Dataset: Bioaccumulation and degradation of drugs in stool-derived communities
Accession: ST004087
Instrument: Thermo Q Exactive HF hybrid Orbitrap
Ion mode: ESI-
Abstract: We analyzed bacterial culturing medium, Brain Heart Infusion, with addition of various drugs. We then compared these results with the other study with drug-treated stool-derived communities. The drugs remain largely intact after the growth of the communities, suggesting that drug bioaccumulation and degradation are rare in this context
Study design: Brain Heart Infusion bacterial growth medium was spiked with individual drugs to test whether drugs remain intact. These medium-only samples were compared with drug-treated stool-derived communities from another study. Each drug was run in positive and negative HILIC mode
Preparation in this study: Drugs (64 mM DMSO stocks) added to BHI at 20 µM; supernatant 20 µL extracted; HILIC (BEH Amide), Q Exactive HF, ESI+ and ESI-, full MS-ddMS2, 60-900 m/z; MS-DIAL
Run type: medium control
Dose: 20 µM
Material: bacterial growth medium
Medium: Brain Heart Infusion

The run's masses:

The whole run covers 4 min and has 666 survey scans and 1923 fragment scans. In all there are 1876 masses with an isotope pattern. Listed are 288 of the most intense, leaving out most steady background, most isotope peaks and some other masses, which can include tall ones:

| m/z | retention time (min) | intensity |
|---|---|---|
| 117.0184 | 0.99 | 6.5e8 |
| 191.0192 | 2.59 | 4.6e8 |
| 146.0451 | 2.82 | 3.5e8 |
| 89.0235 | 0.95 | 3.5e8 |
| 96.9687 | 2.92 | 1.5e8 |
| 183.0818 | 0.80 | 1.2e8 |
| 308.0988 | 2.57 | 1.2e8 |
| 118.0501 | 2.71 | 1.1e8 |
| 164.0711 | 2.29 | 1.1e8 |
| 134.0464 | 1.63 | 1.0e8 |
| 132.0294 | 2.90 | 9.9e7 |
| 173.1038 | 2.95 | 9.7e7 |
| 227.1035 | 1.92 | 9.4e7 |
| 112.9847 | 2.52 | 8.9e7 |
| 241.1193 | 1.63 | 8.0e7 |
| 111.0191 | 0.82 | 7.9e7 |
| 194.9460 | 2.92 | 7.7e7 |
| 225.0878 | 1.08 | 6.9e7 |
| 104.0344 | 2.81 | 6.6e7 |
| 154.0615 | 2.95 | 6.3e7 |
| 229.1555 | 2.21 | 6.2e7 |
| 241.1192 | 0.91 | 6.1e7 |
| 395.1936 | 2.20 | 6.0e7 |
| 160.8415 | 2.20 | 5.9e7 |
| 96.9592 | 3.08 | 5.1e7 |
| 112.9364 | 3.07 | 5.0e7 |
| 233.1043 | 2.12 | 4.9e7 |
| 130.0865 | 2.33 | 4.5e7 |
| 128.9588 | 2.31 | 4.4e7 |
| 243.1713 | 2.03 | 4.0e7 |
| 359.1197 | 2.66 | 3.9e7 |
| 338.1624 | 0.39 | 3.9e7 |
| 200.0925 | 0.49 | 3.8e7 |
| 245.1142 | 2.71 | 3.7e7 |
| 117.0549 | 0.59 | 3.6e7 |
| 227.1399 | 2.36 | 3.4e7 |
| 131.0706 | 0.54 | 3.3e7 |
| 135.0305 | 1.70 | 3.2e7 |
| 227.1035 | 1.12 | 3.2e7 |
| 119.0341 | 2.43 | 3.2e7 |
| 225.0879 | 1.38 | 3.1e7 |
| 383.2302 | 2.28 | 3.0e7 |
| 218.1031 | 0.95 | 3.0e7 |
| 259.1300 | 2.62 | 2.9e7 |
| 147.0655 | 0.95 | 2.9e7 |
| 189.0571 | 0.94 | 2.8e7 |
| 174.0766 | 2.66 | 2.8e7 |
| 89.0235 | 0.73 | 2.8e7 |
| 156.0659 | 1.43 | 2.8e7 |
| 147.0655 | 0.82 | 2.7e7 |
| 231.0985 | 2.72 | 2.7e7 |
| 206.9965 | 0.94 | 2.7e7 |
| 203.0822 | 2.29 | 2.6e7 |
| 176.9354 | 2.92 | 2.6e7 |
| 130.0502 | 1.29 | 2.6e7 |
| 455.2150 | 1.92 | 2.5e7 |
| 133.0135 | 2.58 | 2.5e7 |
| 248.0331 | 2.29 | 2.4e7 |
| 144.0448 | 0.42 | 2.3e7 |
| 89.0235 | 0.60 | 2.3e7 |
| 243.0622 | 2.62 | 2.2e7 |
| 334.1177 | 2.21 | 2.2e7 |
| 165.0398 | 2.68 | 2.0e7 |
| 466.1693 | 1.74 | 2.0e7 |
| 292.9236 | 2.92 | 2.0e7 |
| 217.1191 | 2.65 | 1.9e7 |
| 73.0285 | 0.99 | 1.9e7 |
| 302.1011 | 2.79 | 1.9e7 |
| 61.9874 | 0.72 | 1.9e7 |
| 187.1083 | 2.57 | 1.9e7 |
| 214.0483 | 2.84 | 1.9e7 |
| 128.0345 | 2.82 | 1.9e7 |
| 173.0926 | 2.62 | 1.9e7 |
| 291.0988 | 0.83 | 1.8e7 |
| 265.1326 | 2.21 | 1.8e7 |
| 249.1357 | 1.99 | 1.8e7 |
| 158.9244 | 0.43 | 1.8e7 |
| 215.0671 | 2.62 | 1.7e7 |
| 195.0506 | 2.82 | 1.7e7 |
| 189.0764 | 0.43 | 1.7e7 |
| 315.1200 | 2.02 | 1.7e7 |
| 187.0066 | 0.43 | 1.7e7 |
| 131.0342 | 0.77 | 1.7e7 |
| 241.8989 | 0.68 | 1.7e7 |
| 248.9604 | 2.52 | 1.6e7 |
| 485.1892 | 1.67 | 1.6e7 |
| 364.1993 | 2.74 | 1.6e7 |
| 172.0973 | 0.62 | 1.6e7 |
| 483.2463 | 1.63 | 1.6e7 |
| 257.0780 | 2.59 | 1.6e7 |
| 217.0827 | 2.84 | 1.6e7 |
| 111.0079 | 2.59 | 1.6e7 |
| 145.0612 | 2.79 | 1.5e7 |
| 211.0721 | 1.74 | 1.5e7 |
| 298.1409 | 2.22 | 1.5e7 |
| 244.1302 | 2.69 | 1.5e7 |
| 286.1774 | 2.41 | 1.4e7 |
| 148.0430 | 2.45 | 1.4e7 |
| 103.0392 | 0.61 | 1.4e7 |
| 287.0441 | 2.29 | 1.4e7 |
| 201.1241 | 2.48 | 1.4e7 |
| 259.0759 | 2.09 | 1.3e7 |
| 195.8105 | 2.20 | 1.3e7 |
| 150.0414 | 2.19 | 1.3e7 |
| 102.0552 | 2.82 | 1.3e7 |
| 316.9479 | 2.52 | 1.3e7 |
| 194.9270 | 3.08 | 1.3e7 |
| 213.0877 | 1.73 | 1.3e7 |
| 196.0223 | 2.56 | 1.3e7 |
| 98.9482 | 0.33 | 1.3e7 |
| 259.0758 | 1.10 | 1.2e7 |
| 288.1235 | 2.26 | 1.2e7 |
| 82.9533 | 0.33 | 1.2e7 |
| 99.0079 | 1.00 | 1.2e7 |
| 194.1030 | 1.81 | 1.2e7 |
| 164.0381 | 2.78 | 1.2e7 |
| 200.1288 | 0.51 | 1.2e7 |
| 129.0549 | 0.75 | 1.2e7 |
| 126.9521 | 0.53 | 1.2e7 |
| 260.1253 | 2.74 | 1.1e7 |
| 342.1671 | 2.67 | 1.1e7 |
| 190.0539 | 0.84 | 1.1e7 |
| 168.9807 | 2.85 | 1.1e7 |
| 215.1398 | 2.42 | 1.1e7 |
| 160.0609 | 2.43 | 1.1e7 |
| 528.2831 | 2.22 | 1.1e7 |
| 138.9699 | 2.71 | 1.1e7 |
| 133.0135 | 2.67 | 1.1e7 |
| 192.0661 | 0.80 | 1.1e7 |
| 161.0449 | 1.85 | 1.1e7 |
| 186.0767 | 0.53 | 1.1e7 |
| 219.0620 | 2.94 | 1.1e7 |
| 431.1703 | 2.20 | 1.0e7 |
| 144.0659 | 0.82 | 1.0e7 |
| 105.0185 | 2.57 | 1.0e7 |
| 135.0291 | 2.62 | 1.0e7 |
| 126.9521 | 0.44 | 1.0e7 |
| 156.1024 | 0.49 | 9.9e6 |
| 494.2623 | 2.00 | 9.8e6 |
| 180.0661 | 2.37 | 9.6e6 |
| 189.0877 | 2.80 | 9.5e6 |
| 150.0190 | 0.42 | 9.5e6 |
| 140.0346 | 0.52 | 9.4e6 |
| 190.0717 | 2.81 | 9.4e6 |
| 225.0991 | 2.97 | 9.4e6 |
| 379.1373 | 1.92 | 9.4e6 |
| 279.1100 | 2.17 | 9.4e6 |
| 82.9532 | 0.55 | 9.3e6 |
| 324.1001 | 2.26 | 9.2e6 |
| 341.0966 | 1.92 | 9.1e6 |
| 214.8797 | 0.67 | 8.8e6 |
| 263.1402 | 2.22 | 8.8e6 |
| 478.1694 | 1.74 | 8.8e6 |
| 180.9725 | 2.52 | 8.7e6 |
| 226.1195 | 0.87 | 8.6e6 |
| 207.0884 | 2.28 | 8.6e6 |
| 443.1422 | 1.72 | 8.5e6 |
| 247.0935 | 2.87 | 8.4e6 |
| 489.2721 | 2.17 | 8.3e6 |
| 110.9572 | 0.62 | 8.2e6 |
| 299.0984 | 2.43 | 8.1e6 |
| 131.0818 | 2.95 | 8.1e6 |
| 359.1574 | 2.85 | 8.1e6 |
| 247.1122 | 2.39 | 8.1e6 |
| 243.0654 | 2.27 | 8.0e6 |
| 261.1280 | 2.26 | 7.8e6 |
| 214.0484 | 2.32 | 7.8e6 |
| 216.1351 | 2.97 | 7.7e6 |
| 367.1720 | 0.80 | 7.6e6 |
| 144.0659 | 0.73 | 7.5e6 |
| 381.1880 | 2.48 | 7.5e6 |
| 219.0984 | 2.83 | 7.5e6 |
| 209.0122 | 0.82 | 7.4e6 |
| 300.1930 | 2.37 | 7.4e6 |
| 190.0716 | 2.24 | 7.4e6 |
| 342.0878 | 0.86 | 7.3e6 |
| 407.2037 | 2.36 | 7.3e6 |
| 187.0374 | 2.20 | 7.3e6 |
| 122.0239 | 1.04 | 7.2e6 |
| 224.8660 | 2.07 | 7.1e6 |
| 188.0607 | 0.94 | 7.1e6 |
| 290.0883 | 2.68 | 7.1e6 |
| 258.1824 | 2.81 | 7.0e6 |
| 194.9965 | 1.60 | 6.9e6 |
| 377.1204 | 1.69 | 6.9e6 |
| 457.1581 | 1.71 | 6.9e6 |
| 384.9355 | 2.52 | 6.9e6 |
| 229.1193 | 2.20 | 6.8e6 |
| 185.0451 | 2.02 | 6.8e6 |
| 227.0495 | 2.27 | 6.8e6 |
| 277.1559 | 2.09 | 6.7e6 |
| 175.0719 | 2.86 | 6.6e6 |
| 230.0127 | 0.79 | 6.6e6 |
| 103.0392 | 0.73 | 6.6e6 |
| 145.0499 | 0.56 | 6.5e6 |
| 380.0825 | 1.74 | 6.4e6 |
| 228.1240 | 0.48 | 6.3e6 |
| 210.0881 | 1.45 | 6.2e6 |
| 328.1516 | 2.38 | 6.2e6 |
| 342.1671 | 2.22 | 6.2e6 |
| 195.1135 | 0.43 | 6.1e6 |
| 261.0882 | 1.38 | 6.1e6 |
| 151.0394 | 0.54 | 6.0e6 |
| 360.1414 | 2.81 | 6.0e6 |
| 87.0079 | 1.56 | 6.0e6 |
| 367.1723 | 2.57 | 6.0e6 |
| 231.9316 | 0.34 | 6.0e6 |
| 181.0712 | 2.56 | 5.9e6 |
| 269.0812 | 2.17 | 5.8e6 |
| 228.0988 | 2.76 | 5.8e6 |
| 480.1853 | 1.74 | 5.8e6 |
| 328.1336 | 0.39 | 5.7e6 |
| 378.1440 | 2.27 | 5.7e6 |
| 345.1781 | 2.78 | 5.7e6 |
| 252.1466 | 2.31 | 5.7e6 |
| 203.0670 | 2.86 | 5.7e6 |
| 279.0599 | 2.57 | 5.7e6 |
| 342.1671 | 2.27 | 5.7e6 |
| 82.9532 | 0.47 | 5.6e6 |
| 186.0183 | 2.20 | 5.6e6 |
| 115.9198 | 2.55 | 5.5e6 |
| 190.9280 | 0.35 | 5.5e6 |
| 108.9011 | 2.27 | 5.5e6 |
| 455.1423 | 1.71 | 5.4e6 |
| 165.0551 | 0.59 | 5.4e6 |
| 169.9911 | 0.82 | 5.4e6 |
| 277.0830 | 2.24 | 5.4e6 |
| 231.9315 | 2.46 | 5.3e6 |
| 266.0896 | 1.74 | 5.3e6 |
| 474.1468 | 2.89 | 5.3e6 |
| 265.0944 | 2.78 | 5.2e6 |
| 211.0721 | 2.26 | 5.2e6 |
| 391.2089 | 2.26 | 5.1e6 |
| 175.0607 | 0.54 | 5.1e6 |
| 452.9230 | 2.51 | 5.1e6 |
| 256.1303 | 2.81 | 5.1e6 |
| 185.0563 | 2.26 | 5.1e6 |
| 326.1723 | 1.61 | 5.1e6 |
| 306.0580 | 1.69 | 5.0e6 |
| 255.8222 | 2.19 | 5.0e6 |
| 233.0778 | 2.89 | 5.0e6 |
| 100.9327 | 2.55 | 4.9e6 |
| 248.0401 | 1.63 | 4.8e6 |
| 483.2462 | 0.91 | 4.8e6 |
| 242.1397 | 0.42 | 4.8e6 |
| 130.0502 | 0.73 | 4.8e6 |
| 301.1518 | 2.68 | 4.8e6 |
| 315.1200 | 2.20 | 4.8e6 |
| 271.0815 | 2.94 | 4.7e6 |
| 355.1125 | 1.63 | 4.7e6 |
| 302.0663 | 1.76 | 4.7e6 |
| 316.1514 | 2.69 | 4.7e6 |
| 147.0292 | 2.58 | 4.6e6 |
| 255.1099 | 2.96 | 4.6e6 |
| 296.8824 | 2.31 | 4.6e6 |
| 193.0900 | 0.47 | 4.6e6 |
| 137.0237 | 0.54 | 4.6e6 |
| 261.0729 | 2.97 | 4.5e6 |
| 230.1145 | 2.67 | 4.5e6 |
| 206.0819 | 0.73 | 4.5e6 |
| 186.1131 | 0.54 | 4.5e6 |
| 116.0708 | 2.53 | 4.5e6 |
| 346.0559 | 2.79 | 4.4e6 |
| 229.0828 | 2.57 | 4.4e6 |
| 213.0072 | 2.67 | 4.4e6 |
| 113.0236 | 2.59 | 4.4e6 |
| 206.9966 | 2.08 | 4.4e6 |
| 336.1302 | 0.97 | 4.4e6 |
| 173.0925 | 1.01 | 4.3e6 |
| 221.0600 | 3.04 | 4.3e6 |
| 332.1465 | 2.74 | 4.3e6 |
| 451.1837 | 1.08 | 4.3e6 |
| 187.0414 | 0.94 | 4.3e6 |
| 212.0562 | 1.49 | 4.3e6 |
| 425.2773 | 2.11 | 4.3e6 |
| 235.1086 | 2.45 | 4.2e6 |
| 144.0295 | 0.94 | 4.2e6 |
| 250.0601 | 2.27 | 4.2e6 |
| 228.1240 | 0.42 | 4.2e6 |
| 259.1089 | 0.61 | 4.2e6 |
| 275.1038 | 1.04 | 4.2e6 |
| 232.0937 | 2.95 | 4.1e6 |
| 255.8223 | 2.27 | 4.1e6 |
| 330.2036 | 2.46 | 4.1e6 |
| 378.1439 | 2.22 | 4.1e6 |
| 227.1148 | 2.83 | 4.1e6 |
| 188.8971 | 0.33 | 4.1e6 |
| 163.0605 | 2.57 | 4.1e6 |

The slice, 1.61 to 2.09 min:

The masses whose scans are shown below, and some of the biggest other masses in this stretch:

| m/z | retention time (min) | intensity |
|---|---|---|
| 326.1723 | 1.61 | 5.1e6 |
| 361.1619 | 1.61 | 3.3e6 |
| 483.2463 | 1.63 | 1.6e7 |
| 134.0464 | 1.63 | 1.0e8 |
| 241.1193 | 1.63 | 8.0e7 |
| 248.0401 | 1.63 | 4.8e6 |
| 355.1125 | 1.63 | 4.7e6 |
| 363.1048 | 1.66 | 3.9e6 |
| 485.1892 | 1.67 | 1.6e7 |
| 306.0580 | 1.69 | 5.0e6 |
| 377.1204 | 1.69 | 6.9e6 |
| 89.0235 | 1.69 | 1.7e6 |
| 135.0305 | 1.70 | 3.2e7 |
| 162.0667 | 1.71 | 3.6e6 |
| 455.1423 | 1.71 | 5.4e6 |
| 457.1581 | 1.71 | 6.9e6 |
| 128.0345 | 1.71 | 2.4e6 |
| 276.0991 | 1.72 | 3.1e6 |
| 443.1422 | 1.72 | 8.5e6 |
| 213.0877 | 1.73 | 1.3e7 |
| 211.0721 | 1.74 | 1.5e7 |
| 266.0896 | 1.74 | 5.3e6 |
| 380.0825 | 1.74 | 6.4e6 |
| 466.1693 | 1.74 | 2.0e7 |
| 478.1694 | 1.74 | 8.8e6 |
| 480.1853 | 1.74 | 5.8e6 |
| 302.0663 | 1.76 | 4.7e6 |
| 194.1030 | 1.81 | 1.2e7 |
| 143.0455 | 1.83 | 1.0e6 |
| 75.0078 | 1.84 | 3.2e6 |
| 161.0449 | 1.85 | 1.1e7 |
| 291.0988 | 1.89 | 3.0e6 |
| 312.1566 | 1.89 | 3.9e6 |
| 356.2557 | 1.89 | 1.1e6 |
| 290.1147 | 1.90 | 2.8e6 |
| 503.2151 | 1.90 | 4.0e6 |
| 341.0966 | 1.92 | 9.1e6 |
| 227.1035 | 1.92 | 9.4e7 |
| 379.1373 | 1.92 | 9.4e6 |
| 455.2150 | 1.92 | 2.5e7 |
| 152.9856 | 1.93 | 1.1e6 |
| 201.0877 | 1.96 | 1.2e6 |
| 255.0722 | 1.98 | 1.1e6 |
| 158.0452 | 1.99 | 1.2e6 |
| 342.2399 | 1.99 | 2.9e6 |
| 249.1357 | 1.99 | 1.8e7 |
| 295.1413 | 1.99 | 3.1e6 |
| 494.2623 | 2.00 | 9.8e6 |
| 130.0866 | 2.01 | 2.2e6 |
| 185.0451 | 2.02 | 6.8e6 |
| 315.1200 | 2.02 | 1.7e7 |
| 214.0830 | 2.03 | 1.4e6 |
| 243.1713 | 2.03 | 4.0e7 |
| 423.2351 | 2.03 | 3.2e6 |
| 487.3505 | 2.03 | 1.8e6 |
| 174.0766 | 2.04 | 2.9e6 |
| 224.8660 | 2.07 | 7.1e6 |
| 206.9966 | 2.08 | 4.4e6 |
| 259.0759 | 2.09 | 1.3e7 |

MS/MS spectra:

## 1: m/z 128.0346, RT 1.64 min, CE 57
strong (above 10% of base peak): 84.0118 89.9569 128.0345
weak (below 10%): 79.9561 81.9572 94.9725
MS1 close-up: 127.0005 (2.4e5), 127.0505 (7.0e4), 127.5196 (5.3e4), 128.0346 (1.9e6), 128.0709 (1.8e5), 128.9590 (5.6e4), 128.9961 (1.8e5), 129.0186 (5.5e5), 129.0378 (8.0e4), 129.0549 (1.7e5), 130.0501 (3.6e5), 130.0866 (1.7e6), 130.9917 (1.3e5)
Ion formula probably C5H6NO3-. This scan alone may not settle the call.

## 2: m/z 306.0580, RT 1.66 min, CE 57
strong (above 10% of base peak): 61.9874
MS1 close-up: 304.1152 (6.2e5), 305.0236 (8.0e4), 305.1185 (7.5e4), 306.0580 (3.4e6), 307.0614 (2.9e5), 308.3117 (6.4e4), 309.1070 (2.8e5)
Likely inorganic or metal-containing ion. (p = 0.65)

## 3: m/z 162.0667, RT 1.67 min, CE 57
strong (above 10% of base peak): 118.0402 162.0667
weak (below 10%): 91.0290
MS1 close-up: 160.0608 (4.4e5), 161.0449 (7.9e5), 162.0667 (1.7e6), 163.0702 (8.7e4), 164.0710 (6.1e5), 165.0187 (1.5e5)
Ion formula probably C8H8N3O-. (p = 0.72).
Peak formulas, by exact mass: 162.0667 = precursor | 118.0402 = C6H4N3- (loss of C2H4O)

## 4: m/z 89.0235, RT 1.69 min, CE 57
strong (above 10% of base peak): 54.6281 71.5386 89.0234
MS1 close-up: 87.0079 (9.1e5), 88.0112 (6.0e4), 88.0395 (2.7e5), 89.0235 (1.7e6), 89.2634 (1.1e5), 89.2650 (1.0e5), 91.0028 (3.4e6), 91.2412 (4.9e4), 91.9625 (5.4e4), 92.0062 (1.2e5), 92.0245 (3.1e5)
Ion formula C3H5O3-; adduct and structure open. This scan alone may not settle the call.

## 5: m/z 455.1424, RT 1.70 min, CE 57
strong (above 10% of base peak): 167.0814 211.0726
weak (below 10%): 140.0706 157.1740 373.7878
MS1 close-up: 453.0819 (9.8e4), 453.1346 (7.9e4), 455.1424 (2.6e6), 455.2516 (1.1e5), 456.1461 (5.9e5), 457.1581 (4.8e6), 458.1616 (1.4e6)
Tentative formulas, best first: C18H23N4O10- 0.20. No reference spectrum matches.

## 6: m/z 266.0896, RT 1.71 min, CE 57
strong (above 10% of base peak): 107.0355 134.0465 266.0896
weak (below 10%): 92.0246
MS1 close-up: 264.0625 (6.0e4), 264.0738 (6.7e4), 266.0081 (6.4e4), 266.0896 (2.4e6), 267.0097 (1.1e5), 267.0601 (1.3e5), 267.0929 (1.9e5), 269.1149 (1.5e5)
Likely Adenosine, Nc1ncnc2c1ncn2C1OC(CO)C(O)C1O (C10H13N5O4, [M-H]-). (p = 0.78).
Peak formulas, by exact mass: 266.0896 = precursor | 134.0465 = C5H4N5- deprotonated adenine | 92.0246 = C4H2N3- (loss of C6H10N2O4)
Candidates for C10H13N5O4 [M-H]-, with the chance of each: Adenosine, Nc1ncnc2c1ncn2C1OC(CO)C(O)C1O, p=78% | none of these, p=22%

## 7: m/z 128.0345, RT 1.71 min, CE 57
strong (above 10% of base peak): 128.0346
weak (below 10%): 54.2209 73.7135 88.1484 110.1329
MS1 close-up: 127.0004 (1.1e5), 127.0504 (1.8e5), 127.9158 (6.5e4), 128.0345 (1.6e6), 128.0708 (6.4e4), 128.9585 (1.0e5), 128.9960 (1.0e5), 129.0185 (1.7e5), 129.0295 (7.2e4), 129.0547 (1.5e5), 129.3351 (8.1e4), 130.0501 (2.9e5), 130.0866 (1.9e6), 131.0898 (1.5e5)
Ion formula C5H6NO3-; adduct and structure open. This scan alone may not settle the call.

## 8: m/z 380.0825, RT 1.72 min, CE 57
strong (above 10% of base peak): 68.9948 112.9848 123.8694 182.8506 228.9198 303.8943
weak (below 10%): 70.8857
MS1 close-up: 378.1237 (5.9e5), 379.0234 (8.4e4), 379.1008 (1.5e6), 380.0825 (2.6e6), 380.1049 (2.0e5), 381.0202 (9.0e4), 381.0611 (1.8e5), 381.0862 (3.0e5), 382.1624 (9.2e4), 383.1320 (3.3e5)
Comes out with scan 6, and together they fit one molecule, C10H13N5O4, as [M-H]- there and [M+CF3COO]- here. Likely Adenosine, Nc1ncnc2c1ncn2C1OC(CO)C(O)C1O (C10H13N5O4, [M+CF3COO]-). This ion alone may not settle the call. (p = 0.73).
Peak formulas, by exact mass: 112.9848 = C2F3O2- | 68.9948 = CF3-

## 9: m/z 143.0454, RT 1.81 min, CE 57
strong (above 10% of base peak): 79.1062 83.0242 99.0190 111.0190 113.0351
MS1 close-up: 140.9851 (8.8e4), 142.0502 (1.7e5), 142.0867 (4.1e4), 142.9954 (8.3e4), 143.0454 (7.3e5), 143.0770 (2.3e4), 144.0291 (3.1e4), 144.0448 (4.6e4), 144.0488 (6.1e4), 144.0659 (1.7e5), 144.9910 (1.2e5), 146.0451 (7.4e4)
Ion formula C5H7N2O3-; adduct and structure open. (p = 0.98).
Peak formulas, by exact mass: 113.0351 = C4H5N2O2- (loss of CH2O) | 111.0190 = C4H3N2O2- (loss of CH4O) | 99.0190 = C3H3N2O2- (loss of C2H4O) | 83.0242 = C3H3N2O- (loss of C2H4O2)

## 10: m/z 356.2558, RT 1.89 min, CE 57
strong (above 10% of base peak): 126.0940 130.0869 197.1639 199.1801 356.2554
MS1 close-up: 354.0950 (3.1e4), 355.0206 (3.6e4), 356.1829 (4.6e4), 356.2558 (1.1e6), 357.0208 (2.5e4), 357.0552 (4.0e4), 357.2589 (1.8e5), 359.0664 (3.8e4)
C18H34N3O4-; most likely C18H35N3O4 as [M-H]-. No structure assigned. (p = 0.99).
Peak formulas, by exact mass: 356.2554 = precursor | 199.1801 = C11H23N2O- (loss of C7H11NO3) | 197.1639 = C11H21N2O- (loss of C7H13NO3) | 130.0869 = C6H12NO2-

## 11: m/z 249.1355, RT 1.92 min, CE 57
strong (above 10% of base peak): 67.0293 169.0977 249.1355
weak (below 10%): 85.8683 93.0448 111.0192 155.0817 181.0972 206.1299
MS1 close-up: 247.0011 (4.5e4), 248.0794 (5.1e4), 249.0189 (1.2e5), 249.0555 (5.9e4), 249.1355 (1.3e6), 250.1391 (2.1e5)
[M-H]- of C12H18N4O2; a weak lead is Cyclo(histidyl-leucyl), CC(C)CC1NC(=O)C(Cc2cnc[nH]2)NC1=O or something close to it. (p = 0.67).
Peak formulas, by exact mass: 249.1355 = precursor | 206.1299 = C11H16N3O- (loss of HNCO) | 181.0972 = C9H13N2O2- (loss of C3H4N2) | 169.0977 = C8H13N2O2- (loss of C4H4N2) | 155.0817 = C7H11N2O2- (loss of C5H6N2) | 111.0192 = C4H3N2O2- (loss of C8H14N2) | 93.0448 = C5H5N2- (loss of C7H12N2O2) | 67.0293 = C3H3N2- (loss of C9H14N2O2)

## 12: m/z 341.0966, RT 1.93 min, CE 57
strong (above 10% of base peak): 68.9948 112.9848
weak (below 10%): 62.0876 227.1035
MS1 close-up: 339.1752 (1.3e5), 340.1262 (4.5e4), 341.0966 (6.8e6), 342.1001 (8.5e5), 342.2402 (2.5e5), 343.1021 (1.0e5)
[M+CF3COO]- of C10H16N2O4; a weak lead is Pyroglutamylvaline, CC(C)C(NC(=O)C1CCC(=O)N1)C(=O)O or something close to it. This ion alone may not settle the call. (p = 0.57).
Peak formulas, by exact mass: 112.9848 = C2F3O2- | 68.9948 = CF3-

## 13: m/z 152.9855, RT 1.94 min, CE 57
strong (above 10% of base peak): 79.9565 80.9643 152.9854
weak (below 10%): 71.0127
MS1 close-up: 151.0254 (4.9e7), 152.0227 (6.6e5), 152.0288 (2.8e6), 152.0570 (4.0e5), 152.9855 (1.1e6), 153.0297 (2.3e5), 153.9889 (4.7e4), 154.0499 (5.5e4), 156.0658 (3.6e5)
[M-H]- of C3H6O5S; best candidate, uncertain: 3-Sulfopropanoic acid, O=C(O)CCS(=O)(=O)O. (p = 0.58).
Peak formulas, by exact mass: 152.9854 = precursor | 80.9643 = HO3S- (loss of C3H4O2) | 71.0127 = C3H3O2- (loss of H2O3S)
Candidates for C3H6O5S [M-H]-, with the chance of each: 3-Sulfopropanoic acid, O=C(O)CCS(=O)(=O)O, p=58% | 3-hydroxy-2-oxopropane-1-sulfonic acid, O=C(CO)CS(=O)(=O)O, p=5% | none of these, p=37%

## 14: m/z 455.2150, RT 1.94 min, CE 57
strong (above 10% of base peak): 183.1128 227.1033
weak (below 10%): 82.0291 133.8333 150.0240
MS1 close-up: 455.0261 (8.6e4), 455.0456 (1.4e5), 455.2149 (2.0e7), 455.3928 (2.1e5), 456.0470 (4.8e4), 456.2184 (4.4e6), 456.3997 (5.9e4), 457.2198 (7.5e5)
Comes out with scan 12, and the two masses fit one molecule, C10H16N2O4, as [M+CF3COO]- there and [2M-H]- here. That would make the ion C20H31N4O8-.
Peak formulas, by exact mass: 227.1033 = C10H15N2O4- | 183.1128 = C9H15N2O2- | 82.0291 = C4H4NO-

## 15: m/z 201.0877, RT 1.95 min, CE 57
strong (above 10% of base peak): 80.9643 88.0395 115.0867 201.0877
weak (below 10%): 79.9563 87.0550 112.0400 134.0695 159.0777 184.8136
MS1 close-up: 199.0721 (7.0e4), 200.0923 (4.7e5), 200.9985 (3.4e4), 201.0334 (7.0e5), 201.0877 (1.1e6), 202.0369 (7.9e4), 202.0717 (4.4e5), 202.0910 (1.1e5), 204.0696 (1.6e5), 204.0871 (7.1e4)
Ion formula C8H13N2O4-; adduct and structure open. (p = 1.00). Class: Carboxylic acids and derivatives.
Peak formulas, by exact mass: 201.0877 = precursor | 159.0777 = C6H11N2O3- (loss of C2H2O) | 115.0867 = C5H11N2O- (loss of C3H2O3) | 112.0400 = C5H6NO2- (loss of C3H7NO2) | 88.0395 = C3H6NO2- (loss of C5H7NO2)

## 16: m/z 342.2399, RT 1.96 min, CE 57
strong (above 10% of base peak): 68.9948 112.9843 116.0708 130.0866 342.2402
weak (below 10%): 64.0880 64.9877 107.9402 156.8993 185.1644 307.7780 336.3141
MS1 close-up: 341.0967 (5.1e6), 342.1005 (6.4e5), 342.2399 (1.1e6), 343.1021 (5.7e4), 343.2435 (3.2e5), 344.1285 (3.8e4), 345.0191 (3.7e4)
C17H32N3O4-; most likely C17H33N3O4 as [M-H]-. No structure assigned.

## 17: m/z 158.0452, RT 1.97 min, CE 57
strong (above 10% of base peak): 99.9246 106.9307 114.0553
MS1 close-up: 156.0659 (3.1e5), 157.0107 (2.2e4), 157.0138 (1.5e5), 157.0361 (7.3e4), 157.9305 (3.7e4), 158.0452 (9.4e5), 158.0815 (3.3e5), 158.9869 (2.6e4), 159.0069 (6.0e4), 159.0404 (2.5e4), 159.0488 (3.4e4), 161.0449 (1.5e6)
C6H8NO4-; most likely C6H9NO4 as [M-H]-. No structure assigned. (p = 0.76).
Peak formulas, by exact mass: 114.0553 = C5H8NO2- (loss of CO2)

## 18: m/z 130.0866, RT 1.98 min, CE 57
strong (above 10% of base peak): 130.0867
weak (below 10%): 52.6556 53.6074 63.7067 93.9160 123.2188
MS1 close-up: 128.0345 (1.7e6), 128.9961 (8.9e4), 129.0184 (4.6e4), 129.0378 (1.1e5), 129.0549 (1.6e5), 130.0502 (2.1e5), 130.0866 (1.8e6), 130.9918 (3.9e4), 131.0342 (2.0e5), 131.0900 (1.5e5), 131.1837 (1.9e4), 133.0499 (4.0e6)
Ion formula C6H12NO2-; adduct and structure open. May be an in-source fragment.

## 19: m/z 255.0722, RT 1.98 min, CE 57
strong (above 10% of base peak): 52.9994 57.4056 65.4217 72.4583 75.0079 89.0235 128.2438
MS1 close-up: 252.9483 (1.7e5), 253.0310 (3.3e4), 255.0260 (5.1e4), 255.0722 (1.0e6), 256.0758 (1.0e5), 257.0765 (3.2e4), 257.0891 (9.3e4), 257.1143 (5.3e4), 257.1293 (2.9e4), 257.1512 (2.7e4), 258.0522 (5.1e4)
Ion formula C8H15O9-; adduct and structure open. This scan alone may not settle the call. (p = 0.90).
Peak formulas, by exact mass: 89.0235 = C3H5O3- (loss of C5H10O6) | 75.0079 = C2H3O3- (loss of C6H12O6)
Candidates, with the chance of each: Gluconic acid, O=C(O)C(O)C(O)C(O)C(O)CO as [M+CH3COO]-, p=29% | 2,3,4,5,6,7,8-heptahydroxyoctanoic acid, O=C(O)C(O)C(O)C(O)C(O)C(O)C(O)CO as [M-H]-, p=5% | none of these, p=66%

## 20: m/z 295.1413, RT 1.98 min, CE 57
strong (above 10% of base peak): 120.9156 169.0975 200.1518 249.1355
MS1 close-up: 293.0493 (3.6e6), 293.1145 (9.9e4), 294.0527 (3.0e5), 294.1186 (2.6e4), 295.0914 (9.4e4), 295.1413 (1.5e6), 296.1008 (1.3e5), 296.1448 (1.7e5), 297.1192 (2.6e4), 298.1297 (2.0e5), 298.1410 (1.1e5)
Appears at about the same time as scan 11, and together they fit one molecule, C12H18N4O2, as [M-H]- there and [M+HCOO]- here. The ion is then C13H19N4O4-.
Peak formulas, by exact mass: 249.1355 = C12H17N4O2- (loss of CH2O2) | 169.0975 = C8H13N2O2- (loss of C5H6N2O2)

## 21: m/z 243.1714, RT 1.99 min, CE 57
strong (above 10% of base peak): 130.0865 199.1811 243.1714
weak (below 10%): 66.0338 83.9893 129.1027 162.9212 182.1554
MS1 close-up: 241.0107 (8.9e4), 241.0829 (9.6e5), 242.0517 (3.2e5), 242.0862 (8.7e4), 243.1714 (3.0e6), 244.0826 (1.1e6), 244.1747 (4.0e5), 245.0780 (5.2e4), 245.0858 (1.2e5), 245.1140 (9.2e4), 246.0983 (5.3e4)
Ion formula C12H23N2O3-; adduct and structure open. (p = 1.00).
Peak formulas, by exact mass: 243.1714 = precursor | 199.1811 = C11H23N2O- (loss of CO2) | 182.1554 = C11H20NO- (loss of CH3NO2) | 130.0865 = C6H12NO2- (loss of C6H11NO) | 129.1027 = C6H13N2O- (loss of C6H10O2) | 66.0338 = C4H4N- (loss of C8H19NO3)

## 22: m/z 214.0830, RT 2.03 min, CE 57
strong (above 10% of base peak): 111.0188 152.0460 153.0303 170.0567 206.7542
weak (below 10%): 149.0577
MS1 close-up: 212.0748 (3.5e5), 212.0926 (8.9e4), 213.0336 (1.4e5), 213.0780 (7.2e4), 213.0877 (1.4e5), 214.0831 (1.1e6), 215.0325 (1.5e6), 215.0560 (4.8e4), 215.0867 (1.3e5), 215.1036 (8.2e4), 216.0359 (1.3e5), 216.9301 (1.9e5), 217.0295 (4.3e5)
C8H12N3O4-; most likely C8H13N3O4 as [M-H]-. No structure assigned. (p = 0.97).
Peak formulas, by exact mass: 170.0567 = C6H8N3O3- (loss of C2H4O) | 153.0303 = C6H5N2O3- (loss of C2H7NO) | 152.0460 = C6H6N3O2- (loss of C2H6O2) | 111.0188 = C4H3N2O2- (loss of C4H9NO2)

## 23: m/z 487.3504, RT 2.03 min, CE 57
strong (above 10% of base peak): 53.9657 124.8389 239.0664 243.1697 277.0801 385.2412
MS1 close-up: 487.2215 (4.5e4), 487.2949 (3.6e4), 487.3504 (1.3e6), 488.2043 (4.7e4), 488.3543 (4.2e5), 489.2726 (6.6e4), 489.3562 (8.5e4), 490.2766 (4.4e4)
Ion formula C24H47N4O6-; adduct and structure open. This ion alone may not settle the call. (p = 0.98).
Peak formulas, by exact mass: 385.2412 = C18H33N4O5- (loss of C6H14O) | 243.1697 = C12H23N2O3- | 239.0664 = C10H11N2O5-

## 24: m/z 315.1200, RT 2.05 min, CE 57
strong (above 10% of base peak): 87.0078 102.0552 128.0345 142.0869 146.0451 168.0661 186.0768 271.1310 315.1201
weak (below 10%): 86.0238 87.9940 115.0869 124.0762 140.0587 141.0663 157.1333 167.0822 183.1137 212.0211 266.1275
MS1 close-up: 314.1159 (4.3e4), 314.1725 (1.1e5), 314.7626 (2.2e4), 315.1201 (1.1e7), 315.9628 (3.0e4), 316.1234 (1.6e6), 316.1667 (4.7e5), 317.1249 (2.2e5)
Ion formula C13H19N2O7-; adduct and structure open. (p = 1.00).
Peak formulas, by exact mass: 315.1201 = precursor | 186.0768 = C8H12NO4- (loss of C5H7NO3) | 183.1137 = C9H15N2O2- (loss of C4H4O5) | 168.0661 = C8H10NO3- (loss of C5H9NO4) | 167.0822 = C8H11N2O2- (loss of C5H8O5) | 146.0451 = C5H8NO4- (loss of C8H11NO3) | 142.0869 = C7H12NO2- (loss of C6H7NO5) | 141.0663 = C6H9N2O2- (loss of C7H10O5) | 128.0345 = C5H6NO3- (loss of C8H13NO4) | 124.0762 = C7H10NO- (loss of C6H9NO6) | 115.0869 = C5H11N2O- | 102.0552 = C4H8NO2- | 87.0078 = C3H3O3- | 86.0238 = C3H4NO2-

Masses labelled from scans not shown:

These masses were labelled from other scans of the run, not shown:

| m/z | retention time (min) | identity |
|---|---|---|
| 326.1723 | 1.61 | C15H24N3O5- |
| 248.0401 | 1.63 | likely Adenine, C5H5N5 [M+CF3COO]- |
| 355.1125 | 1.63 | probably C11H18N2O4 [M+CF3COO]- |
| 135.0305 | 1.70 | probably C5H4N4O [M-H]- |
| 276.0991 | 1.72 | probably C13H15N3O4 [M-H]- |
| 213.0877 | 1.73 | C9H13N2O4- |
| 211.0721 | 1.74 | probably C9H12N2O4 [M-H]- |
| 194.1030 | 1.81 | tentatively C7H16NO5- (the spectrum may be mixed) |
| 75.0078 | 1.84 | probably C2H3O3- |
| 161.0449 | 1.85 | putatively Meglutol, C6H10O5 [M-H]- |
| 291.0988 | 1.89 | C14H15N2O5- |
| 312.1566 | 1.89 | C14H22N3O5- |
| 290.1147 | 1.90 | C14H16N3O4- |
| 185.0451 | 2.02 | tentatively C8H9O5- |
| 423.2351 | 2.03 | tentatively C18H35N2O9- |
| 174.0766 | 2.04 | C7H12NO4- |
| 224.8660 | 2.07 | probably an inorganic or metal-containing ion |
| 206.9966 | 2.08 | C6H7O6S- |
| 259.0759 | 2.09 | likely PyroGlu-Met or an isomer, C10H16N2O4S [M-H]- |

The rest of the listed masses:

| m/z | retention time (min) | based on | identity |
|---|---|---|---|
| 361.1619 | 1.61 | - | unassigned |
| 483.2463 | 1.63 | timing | probably [2M-H]- of the molecule that gives 355.1125 (C11H18N2O4) |
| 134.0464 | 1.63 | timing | probably [M-H]- of the molecule that gives 248.0401 (likely Adenine) |
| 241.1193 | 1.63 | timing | probably [M-H]- of the molecule that gives 355.1125 (C11H18N2O4) |
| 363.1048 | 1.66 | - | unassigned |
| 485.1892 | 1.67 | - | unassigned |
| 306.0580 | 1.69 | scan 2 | probably an inorganic or metal-containing ion |
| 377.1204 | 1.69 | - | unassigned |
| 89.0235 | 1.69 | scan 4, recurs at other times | probably C3H5O3- (perhaps background, or a peak's tail) |
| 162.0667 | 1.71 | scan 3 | tentatively C8H8N3O- |
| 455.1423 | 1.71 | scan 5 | unassigned |
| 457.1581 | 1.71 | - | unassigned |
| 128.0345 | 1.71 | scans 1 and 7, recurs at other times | tentatively C5H6NO3- (perhaps background, or a peak's tail) |
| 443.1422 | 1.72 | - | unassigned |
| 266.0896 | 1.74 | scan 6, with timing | probably [M-H]- of the molecule that gives 380.0825 (likely Adenosine) |
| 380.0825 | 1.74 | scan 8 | likely Adenosine, C10H13N5O4 [M+CF3COO]- |
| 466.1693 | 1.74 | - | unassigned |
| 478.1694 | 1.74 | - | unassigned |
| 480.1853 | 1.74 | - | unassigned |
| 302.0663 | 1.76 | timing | probably [M+Cl]- of the molecule that gives 380.0825 (likely Adenosine) |
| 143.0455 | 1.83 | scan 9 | C5H7N2O3- |
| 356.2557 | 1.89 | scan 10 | probably C18H35N3O4 [M-H]- |
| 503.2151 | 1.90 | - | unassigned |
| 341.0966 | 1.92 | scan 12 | tentatively Pyroglutamylvaline or an isomer, C10H16N2O4 [M+CF3COO]- |
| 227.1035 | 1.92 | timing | probably [M-H]- of the molecule that gives 341.0966 (tentatively Pyroglutamylvaline or an isomer) |
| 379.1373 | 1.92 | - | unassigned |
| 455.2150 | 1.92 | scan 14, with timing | probably [2M-H]- of the molecule that gives 341.0966 (tentatively Pyroglutamylvaline or an isomer) |
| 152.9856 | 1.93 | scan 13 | tentatively 3-Sulfopropanoic acid, C3H6O5S [M-H]- |
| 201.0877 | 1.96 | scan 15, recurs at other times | C8H13N2O4- (perhaps background, or a peak's tail) |
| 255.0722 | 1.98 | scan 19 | probably C8H15O9- |
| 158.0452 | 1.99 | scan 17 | probably C6H9NO4 [M-H]- |
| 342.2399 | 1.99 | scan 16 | probably C17H33N3O4 [M-H]- |
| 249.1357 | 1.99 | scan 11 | tentatively Cyclo(histidyl-leucyl) or an isomer, C12H18N4O2 [M-H]- |
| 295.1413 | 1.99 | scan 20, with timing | probably [M+HCOO]- of the molecule that gives 249.1357 (tentatively Cyclo(histidyl-leucyl) or an isomer) |
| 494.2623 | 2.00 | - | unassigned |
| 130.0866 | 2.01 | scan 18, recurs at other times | probably C6H12NO2- (perhaps background, or a peak's tail) |
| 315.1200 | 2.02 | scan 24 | C13H19N2O7- |
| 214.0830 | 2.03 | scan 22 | probably C8H13N3O4 [M-H]- |
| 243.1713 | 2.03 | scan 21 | C12H23N2O3- |
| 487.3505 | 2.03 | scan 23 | probably C24H47N4O6- |

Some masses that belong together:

- At 1.63 min, 2 masses probably come from one molecule, likely Adenine (C5H5N5): 248.0401 [M+CF3COO]- and 134.0464 [M-H]-.
- At 1.63 min, 3 masses probably come from one molecule, C11H18N2O4: 355.1125 [M+CF3COO]-, 241.1193 [M-H]- and 483.2463 [2M-H]-.
- At 1.74 min, 3 masses probably come from one molecule, likely Adenosine (C10H13N5O4): 380.0825 [M+CF3COO]-, 266.0896 [M-H]- and 302.0663 [M+Cl]-.
- At 1.92 min, 3 masses probably come from one molecule, tentatively Pyroglutamylvaline or an isomer (C10H16N2O4): 341.0966 [M+CF3COO]-, 227.1035 [M-H]- and 455.2150 [2M-H]-.
- At 1.99 min, 2 masses probably come from one molecule, tentatively Cyclo(histidyl-leucyl) or an isomer (C12H18N4O2): 249.1357 [M-H]- and 295.1413 [M+HCOO]-.